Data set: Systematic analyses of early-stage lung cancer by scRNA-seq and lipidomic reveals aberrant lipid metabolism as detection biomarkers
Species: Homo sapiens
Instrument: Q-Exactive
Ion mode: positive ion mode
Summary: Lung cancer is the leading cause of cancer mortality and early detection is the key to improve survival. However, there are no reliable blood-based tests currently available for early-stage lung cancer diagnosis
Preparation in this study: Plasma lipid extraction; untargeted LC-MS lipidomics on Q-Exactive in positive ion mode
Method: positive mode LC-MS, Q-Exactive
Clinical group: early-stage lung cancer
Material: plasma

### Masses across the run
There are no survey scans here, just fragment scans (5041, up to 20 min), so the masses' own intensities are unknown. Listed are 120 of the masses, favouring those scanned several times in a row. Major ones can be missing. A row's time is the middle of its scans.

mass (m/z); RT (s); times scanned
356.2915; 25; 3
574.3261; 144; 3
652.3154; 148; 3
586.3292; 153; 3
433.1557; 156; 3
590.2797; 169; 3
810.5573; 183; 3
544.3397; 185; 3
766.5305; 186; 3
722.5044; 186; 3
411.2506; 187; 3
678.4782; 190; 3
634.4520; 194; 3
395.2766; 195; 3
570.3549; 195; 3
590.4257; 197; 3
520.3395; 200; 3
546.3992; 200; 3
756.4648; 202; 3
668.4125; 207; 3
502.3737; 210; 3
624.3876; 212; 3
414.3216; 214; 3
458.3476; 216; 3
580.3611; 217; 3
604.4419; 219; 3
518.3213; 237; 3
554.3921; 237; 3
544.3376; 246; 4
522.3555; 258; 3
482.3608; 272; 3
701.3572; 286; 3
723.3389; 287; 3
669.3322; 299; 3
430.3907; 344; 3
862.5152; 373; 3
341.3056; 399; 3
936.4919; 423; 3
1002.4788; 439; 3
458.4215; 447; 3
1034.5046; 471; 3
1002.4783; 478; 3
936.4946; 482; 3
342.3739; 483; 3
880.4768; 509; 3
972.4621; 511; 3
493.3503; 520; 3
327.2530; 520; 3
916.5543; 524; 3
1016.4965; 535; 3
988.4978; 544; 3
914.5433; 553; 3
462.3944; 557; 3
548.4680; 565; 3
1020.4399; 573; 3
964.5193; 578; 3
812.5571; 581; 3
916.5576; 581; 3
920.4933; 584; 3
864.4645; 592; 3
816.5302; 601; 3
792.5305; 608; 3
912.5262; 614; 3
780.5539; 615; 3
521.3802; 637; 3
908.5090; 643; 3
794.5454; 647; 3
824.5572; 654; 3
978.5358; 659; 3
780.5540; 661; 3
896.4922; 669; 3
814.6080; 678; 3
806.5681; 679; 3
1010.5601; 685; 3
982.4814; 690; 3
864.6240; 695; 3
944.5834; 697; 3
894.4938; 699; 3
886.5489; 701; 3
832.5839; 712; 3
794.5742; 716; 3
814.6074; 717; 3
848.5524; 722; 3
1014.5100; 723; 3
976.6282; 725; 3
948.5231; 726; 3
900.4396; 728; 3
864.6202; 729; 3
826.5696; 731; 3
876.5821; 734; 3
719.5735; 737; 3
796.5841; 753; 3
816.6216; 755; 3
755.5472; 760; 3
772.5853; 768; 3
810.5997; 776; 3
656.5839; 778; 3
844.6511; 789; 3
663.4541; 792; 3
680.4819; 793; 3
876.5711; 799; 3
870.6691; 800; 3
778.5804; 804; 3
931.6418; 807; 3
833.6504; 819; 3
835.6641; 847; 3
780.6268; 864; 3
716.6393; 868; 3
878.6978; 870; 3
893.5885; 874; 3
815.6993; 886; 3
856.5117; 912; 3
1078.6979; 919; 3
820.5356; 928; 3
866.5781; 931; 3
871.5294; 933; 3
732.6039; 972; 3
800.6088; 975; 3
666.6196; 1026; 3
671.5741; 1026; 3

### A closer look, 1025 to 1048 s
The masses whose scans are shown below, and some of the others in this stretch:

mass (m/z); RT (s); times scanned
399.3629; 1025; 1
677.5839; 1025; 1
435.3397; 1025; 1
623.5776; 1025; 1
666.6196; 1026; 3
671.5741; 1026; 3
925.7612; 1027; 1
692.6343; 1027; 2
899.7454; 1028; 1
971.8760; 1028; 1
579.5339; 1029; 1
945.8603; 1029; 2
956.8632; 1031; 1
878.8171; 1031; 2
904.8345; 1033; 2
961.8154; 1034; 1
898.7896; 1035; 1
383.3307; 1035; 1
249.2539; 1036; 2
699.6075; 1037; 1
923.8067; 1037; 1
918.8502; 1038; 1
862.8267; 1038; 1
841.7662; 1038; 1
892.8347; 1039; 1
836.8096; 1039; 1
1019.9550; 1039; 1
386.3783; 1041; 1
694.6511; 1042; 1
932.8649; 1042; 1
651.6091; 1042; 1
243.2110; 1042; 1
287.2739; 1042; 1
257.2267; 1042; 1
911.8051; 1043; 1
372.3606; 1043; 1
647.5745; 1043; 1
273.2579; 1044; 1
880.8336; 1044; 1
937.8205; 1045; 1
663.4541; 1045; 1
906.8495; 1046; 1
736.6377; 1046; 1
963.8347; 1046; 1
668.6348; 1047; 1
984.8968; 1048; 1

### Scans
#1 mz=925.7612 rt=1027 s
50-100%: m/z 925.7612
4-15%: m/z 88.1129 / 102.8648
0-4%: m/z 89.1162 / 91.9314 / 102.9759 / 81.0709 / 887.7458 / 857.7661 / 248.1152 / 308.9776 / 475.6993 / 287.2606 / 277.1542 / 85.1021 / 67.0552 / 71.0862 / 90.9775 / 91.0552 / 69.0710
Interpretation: Tentative composition C57H106KO6+. Another ion of the same compound would help confirm this.

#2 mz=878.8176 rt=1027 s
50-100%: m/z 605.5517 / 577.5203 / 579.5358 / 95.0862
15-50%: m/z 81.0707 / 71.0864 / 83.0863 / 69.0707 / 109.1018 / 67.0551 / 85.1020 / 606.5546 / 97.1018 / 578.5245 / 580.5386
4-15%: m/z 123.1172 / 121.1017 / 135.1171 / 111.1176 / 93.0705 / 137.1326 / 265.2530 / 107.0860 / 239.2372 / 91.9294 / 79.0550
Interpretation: Level 3: TG 52:1 | C55H104O6 | [M+NH4]+. Only the total of carbons and double bonds is known.
Assigned peaks: 67.0551: C5H7+; 69.0707: C5H9+; 71.0864: C5H11+; 79.0550: C6H7+; 81.0707: C6H9+; 83.0863: C6H11+; 85.1020: C6H13+; 93.0705: C7H9+; 95.0862: C7H11+; 97.1018: C7H13+; 107.0860: C8H11+; 109.1018: C8H13+; 111.1176: C8H15+; 121.1017: C9H13+; 123.1172: C9H15+; 135.1171: C10H15+; 137.1326: C10H17+; 239.2372: C16H31O+; 265.2530: C18H33O+; 577.5203: C37H69O4+; 579.5358: C37H71O4+; 605.5517: C39H73O4+

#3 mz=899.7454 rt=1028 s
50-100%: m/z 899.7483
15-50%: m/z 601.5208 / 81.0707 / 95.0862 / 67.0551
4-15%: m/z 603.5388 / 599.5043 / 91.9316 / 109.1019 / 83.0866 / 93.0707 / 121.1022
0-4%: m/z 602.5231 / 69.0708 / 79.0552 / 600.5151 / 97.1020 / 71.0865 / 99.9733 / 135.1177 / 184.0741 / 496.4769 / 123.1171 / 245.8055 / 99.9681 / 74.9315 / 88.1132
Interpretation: Elutes with scan 2, and the two masses fit one molecule, C55H104O6, as [M+NH4]+ there and [M+K]+ here. The ion is then C55H104KO6+.
Assigned peaks: 67.0551: C5H7+; 69.0708: C5H9+; 71.0865: C5H11+; 79.0552: C6H7+; 81.0707: C6H9+; 83.0866: C6H11+; 93.0707: C7H9+; 95.0862: C7H11+; 97.1020: C7H13+; 109.1019: C8H13+; 121.1022: C9H13+; 123.1171: C9H15+; 135.1177: C10H15+; 601.5208: C39H69O4+; 603.5388: C39H71O4+; 899.7483: precursor

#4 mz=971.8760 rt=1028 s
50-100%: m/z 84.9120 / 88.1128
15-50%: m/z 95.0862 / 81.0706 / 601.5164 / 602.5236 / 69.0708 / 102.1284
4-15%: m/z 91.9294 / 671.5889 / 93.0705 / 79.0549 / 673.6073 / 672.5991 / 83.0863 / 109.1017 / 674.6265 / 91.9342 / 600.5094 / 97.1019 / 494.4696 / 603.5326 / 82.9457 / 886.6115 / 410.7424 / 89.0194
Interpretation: Tentative composition C62H116NO6+. What was isolated is the M+1 isotope of that ion.

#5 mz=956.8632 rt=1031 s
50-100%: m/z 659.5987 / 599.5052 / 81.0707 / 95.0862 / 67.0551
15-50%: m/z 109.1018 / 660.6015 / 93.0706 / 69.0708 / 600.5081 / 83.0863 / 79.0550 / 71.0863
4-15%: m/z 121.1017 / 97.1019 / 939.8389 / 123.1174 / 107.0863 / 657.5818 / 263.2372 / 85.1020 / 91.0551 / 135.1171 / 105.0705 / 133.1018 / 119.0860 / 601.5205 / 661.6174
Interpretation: triacylglycerol; TG 58:4; C61H110O6; [M+NH4]+. Only the total of carbons and double bonds is known.
Assigned peaks: 67.0551: C5H7+; 69.0708: C5H9+; 71.0863: C5H11+; 79.0550: C6H7+; 81.0707: C6H9+; 83.0863: C6H11+; 85.1020: C6H13+; 91.0551: C7H7+; 93.0706: C7H9+; 95.0862: C7H11+; 97.1019: C7H13+; 105.0705: C8H9+; 107.0863: C8H11+; 109.1018: C8H13+; 119.0860: C9H11+; 121.1017: C9H13+; 123.1174: C9H15+; 133.1018: C10H13+; 135.1171: C10H15+; 263.2372: C18H31O+; 599.5052: C39H67O4+; 601.5205: C39H69O4+; 657.5818: C43H77O4+; 659.5987: C43H79O4+; 661.6174: C43H81O4+; 939.8389: C61H111O6+ loss of NH3

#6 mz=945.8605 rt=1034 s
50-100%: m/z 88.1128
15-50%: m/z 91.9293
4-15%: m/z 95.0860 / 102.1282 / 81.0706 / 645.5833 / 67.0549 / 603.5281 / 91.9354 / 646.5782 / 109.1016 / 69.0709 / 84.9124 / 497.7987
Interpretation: Tentative composition C60H114NO6+. What was isolated is the M+1 isotope of that ion. Estimated probability 0.84.

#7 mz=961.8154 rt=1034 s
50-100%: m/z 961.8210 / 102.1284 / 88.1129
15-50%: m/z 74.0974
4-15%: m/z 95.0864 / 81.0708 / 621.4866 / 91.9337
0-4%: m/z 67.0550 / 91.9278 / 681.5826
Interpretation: Appears at about the same time as scan 5, and together they fit one molecule, C61H110O6, as [M+NH4]+ there and [M+Na]+ here. The ion is then C61H110NaO6+.

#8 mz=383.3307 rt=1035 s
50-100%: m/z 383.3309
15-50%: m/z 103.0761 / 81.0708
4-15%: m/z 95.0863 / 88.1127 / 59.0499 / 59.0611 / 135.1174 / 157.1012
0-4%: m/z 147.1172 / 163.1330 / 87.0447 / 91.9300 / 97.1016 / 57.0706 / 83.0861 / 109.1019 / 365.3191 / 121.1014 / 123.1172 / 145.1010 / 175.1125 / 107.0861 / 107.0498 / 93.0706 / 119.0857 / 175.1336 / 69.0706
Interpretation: Tentative composition C27H43O+. A better scan would help confirm this.

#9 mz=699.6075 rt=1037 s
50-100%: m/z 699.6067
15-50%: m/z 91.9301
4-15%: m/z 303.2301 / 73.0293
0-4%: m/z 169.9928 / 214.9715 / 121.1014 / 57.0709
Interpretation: Tentative composition C47H80NaO2+. A better scan would help confirm this.

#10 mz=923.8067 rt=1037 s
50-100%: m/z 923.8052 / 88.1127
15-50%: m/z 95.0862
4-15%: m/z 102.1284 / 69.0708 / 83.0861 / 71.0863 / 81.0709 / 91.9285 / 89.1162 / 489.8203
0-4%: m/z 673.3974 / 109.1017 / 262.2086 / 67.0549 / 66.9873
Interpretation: Tentative composition C58H108NaO6+. A better scan would help confirm this.

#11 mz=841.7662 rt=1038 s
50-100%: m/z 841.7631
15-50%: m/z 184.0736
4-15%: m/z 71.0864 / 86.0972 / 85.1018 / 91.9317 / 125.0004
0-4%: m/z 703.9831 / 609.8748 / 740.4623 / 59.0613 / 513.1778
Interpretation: Small ions: 86.0972 C5H12N+, 85.1018 C6H13+, 71.0864 C5H11+, 59.0613 C2H7N2+. No confident formula. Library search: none.

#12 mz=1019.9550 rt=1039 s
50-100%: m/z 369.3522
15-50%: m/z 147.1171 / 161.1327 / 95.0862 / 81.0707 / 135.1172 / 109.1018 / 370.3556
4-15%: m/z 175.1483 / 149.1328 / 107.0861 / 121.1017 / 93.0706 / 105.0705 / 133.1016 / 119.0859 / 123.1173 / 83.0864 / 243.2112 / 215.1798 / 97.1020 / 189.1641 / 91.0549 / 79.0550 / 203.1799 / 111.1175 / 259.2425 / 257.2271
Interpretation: [M+H]+ of C72H122O2; a weak lead is CC(C)CCCC(C)C1CCC2C3CC=C4CC(CCCCCCCCC=CCCCCCCCC(=O)OC5CCC6(C)C(=CCC7C6CCC6(C)C(C(C)CCCC(C)C)CCC76)C5)CCC4(C)C3CCC12C or something close to it. A better scan would help confirm this. Estimated probability 0.58.
Assigned peaks: 79.0550: C6H7+; 81.0707: C6H9+; 83.0864: C6H11+; 91.0549: C7H7+; 93.0706: C7H9+; 95.0862: C7H11+; 97.1020: C7H13+; 105.0705: C8H9+; 107.0861: C8H11+; 109.1018: C8H13+; 111.1175: C8H15+; 119.0859: C9H11+; 121.1017: C9H13+; 123.1173: C9H15+; 133.1016: C10H13+; 135.1172: C10H15+; 147.1171: C11H15+; 149.1328: C11H17+; 161.1327: C12H17+; 175.1483: C13H19+; 189.1641: C14H21+; 203.1799: C15H23+; 215.1798: C16H23+; 243.2112: C18H27+; 257.2271: C19H29+; 259.2425: C19H31+; 369.3522: C27H45+

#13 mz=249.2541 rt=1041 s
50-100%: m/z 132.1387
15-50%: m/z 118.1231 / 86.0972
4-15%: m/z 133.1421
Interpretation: Small ions: 132.1387 C7H18NO+, 118.1231 C6H16NO+. No confident formula. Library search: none.

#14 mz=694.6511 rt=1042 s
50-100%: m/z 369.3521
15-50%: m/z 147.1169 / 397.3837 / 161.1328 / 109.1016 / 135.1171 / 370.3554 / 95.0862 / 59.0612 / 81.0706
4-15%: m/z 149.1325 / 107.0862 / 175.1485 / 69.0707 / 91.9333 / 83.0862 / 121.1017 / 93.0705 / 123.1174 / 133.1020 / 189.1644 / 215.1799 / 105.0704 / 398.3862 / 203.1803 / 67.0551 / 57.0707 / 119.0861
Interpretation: cholesteryl ester; CE 20:2; C47H80O2; [M+NH4]+.
Assigned peaks: 57.0707: C4H9+; 67.0551: C5H7+; 69.0707: C5H9+; 81.0706: C6H9+; 83.0862: C6H11+; 93.0705: C7H9+; 95.0862: C7H11+; 105.0704: C8H9+; 107.0862: C8H11+; 109.1016: C8H13+; 119.0861: C9H11+; 121.1017: C9H13+; 123.1174: C9H15+; 133.1020: C10H13+; 135.1171: C10H15+; 147.1169: C11H15+; 149.1325: C11H17+; 161.1328: C12H17+; 175.1485: C13H19+; 189.1644: C14H21+; 203.1803: C15H23+; 215.1799: C16H23+; 369.3521: C27H45+; 397.3837: C29H49+

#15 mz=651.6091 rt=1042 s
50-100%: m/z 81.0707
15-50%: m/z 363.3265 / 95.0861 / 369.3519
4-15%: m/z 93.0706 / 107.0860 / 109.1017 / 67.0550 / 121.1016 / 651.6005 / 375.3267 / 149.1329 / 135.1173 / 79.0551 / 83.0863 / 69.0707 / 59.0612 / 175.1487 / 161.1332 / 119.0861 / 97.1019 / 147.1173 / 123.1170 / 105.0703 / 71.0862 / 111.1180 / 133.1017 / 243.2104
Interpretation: A weak lead: CE 18:1, C45H78O2, [M+H]+. Estimated probability 0.59.
Assigned peaks: 67.0550: C5H7+; 69.0707: C5H9+; 71.0862: C5H11+; 79.0551: C6H7+; 81.0707: C6H9+; 83.0863: C6H11+; 93.0706: C7H9+; 95.0861: C7H11+; 97.1019: C7H13+; 105.0703: C8H9+; 107.0860: C8H11+; 109.1017: C8H13+; 111.1180: C8H15+; 119.0861: C9H11+; 121.1016: C9H13+; 123.1170: C9H15+; 133.1017: C10H13+; 135.1173: C10H15+; 147.1173: C11H15+; 149.1329: C11H17+; 161.1332: C12H17+; 175.1487: C13H19+; 243.2104: C18H27+; 363.3265: C24H43O2+; 369.3519: C27H45+; 375.3267: C25H43O2+

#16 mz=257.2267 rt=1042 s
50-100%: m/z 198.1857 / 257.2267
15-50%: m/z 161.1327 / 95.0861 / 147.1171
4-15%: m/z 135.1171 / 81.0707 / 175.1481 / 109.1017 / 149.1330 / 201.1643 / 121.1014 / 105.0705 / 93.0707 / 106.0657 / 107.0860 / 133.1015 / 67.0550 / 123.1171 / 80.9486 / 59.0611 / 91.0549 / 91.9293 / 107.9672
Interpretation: Ion formula C19H29+; adduct and structure open. Estimated probability 0.97.
Assigned peaks: 67.0550: C5H7+ loss of C14H22; 81.0707: C6H9+ loss of C13H20; 91.0549: C7H7+ loss of C12H22; 93.0707: C7H9+ loss of C12H20; 95.0861: C7H11+ loss of C12H18; 105.0705: C8H9+ loss of C11H20; 107.0860: C8H11+ loss of C11H18; 109.1017: C8H13+ loss of C11H16; 121.1014: C9H13+ loss of C10H16; 123.1171: C9H15+ loss of C10H14; 133.1015: C10H13+ loss of C9H16; 135.1171: C10H15+ loss of C9H14; 147.1171: C11H15+ loss of C8H14; 149.1330: C11H17+ loss of C8H12; 161.1327: C12H17+ loss of C7H12; 175.1481: C13H19+ loss of C6H10; 201.1643: C15H21+ loss of C4H8; 257.2267: precursor
Ranked candidates: 21% CC12C=CCC1C1CC=C3CCCCC3(C)C1CC2 as [M+H]+; 7% Androstenol, CC12C=CCC1C1CCC3CC(O)CCC3(C)C1CC2 as [M+H-H2O]+; 6% Androstane-3,17-diol, CC12CCC3C(CCC4CC(O)CCC43C)C1CCC2O as [M+H-2H2O]+; 4% CC12CCCC=C1CCC1C2CCC2(C)C(O)CCC12 as [M+H-H2O]+; 62% other

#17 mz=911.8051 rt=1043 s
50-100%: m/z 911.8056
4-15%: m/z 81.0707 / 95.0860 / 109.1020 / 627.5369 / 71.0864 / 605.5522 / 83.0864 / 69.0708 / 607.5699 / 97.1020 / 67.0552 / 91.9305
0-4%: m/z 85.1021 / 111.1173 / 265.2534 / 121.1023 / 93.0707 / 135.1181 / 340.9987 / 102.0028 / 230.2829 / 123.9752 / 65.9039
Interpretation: Likely formula C57H108O6 ([M+Na]+, ion C57H108NaO6+). Estimated probability 0.77. Likely class: Glycerolipids.
Assigned peaks: 67.0552: C5H7+; 69.0708: C5H9+; 71.0864: C5H11+; 81.0707: C6H9+; 83.0864: C6H11+; 85.1021: C6H13+; 93.0707: C7H9+; 95.0860: C7H11+; 97.1020: C7H13+; 109.1020: C8H13+; 111.1173: C8H15+; 121.1023: C9H13+; 135.1181: C10H15+; 627.5369: C39H72NaO4+; 911.8056: precursor

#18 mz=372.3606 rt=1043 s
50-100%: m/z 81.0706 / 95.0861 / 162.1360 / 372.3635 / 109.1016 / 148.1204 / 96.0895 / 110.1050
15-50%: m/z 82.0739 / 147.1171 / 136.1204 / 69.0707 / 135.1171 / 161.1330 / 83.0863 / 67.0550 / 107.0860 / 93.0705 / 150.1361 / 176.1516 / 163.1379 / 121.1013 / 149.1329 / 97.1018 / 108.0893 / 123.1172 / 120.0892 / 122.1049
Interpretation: Small ions: 161.1330 C12H17+, 149.1329 C11H17+, 147.1171 C11H15+, 135.1171 C10H15+, 123.1172 C9H15+, 121.1013 C9H13+, 109.1016 C8H13+, 107.0860 C8H11+, 97.1018 C7H13+, 95.0861 C7H11+, 93.0705 C7H9+, 83.0863 C6H11+, 81.0706 C6H9+, 69.0707 C5H9+, 67.0550 C5H7+. No confident formula. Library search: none.

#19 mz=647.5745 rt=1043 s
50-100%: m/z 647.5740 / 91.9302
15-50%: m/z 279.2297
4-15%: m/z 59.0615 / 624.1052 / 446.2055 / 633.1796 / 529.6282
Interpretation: Ion formula C43H76NaO2+; adduct and structure open. A better scan would help confirm this.

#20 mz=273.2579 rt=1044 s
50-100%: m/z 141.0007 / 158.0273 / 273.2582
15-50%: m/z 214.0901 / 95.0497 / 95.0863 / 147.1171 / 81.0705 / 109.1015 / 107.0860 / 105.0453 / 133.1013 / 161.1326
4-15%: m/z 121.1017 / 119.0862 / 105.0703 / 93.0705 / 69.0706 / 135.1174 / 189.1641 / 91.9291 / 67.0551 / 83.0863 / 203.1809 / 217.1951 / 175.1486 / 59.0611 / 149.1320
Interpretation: Tentative composition C20H33+. Some main peaks are unassigned, so the spectrum may be mixed.

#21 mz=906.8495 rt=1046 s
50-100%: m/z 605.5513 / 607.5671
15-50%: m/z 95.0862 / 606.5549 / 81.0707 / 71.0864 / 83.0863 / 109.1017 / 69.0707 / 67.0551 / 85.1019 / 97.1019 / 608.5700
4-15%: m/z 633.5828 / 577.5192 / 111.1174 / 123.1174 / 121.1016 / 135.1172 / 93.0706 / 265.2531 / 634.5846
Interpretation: Appears at about the same time as scan 17, and the two masses fit one molecule, C57H108O6, as [M+Na]+ there and [M+NH4]+ here. Lipid: TG 54:1 (C57H108O6, [M+NH4]+). Sum composition; the individual chains are not resolved.
Assigned peaks: 67.0551: C5H7+; 69.0707: C5H9+; 71.0864: C5H11+; 81.0707: C6H9+; 83.0863: C6H11+; 85.1019: C6H13+; 93.0706: C7H9+; 95.0862: C7H11+; 97.1019: C7H13+; 109.1017: C8H13+; 111.1174: C8H15+; 121.1016: C9H13+; 123.1174: C9H15+; 135.1172: C10H15+; 265.2531: C18H33O+; 577.5192: C37H69O4+; 605.5513: C39H73O4+; 607.5671: C39H75O4+; 633.5828: C41H77O4+

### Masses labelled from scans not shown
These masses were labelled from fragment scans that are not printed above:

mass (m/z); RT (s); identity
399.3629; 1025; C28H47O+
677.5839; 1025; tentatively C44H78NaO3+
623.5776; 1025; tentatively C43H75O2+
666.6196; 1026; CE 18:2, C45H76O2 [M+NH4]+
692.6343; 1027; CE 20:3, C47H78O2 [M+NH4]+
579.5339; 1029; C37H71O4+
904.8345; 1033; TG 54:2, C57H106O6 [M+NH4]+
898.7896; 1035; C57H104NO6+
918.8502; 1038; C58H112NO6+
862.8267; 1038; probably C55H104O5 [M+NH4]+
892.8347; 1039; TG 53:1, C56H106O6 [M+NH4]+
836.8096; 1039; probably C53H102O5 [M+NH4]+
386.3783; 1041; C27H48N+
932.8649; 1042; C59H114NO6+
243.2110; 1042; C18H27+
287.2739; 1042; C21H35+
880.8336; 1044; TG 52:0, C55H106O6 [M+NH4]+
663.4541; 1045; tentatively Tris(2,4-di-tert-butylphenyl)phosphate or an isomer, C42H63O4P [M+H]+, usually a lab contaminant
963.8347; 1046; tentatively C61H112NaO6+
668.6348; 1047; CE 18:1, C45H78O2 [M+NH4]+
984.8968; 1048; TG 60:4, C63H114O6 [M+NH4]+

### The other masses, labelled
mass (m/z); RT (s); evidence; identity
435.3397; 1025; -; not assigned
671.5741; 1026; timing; probably [M+Na]+ of the molecule that gives 666.6196 (CE 18:2)
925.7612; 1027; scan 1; tentatively C57H106KO6+
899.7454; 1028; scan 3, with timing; probably [M+K]+ of the molecule that gives 878.8171 (TG 52:1)
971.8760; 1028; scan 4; perhaps an isotope peak of C62H116NO6+
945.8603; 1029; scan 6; perhaps an isotope peak of C60H114NO6+
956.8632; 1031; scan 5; TG 58:4, C61H110O6 [M+NH4]+
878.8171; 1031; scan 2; TG 52:1, C55H104O6 [M+NH4]+
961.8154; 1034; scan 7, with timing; probably [M+Na]+ of the molecule that gives 956.8632 (TG 58:4)
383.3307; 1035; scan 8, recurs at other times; tentatively C27H43O+ (perhaps background, or a peak's tail)
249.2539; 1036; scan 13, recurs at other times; not assigned (perhaps background, or a peak's tail)
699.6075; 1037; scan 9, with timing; probably [M+Na]+ of the molecule that gives 694.6511 (CE 20:2)
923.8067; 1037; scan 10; tentatively C58H108NaO6+
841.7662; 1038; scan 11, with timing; probably [M+Na]+ of the molecule that gives 836.8096 (C53H102O5)
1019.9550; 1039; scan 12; tentatively CC(C)CCCC(C)C1CCC2C3CC=C4CC(CCCCCCCCC=CCCCCCCCC(=O)OC5CCC6(C)C(=CCC7C6CCC6(C)C(C(C)CCCC(C)C)CCC76)C5)CCC4(C)C3CCC12C or an isomer, C72H122O2 [M+H]+
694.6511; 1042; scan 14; CE 20:2, C47H80O2 [M+NH4]+
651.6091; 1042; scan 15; tentatively CE 18:1, C45H78O2 [M+H]+
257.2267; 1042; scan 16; C19H29+
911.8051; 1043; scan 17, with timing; probably [M+Na]+ of the molecule that gives 906.8495 (TG 54:1)
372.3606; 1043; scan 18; not assigned
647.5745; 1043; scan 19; probably C43H76NaO2+
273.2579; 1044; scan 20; tentatively C20H33+ (the spectrum may be mixed)
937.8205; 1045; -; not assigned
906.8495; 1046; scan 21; TG 54:1, C57H108O6 [M+NH4]+
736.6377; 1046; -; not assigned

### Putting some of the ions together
- At 1026 s, 2 masses probably come from one molecule, CE 18:2 (C45H76O2): 666.6196 [M+NH4]+ and 671.5741 [M+Na]+.
- At 1031 s, 2 masses probably come from one molecule, TG 58:4 (C61H110O6): 956.8632 [M+NH4]+ and 961.8154 [M+Na]+.
- At 1031 s, 2 masses probably come from one molecule, TG 52:1 (C55H104O6): 878.8171 [M+NH4]+ and 899.7454 [M+K]+.
- At 1039 s, 2 masses probably come from one molecule, C53H102O5: 836.8096 [M+NH4]+ and 841.7662 [M+Na]+.
- At 1042 s, 2 masses probably come from one molecule, CE 20:2 (C47H80O2): 694.6511 [M+NH4]+ and 699.6075 [M+Na]+.
- At 1046 s, 2 masses probably come from one molecule, TG 54:1 (C57H108O6): 906.8495 [M+NH4]+ and 911.8051 [M+Na]+.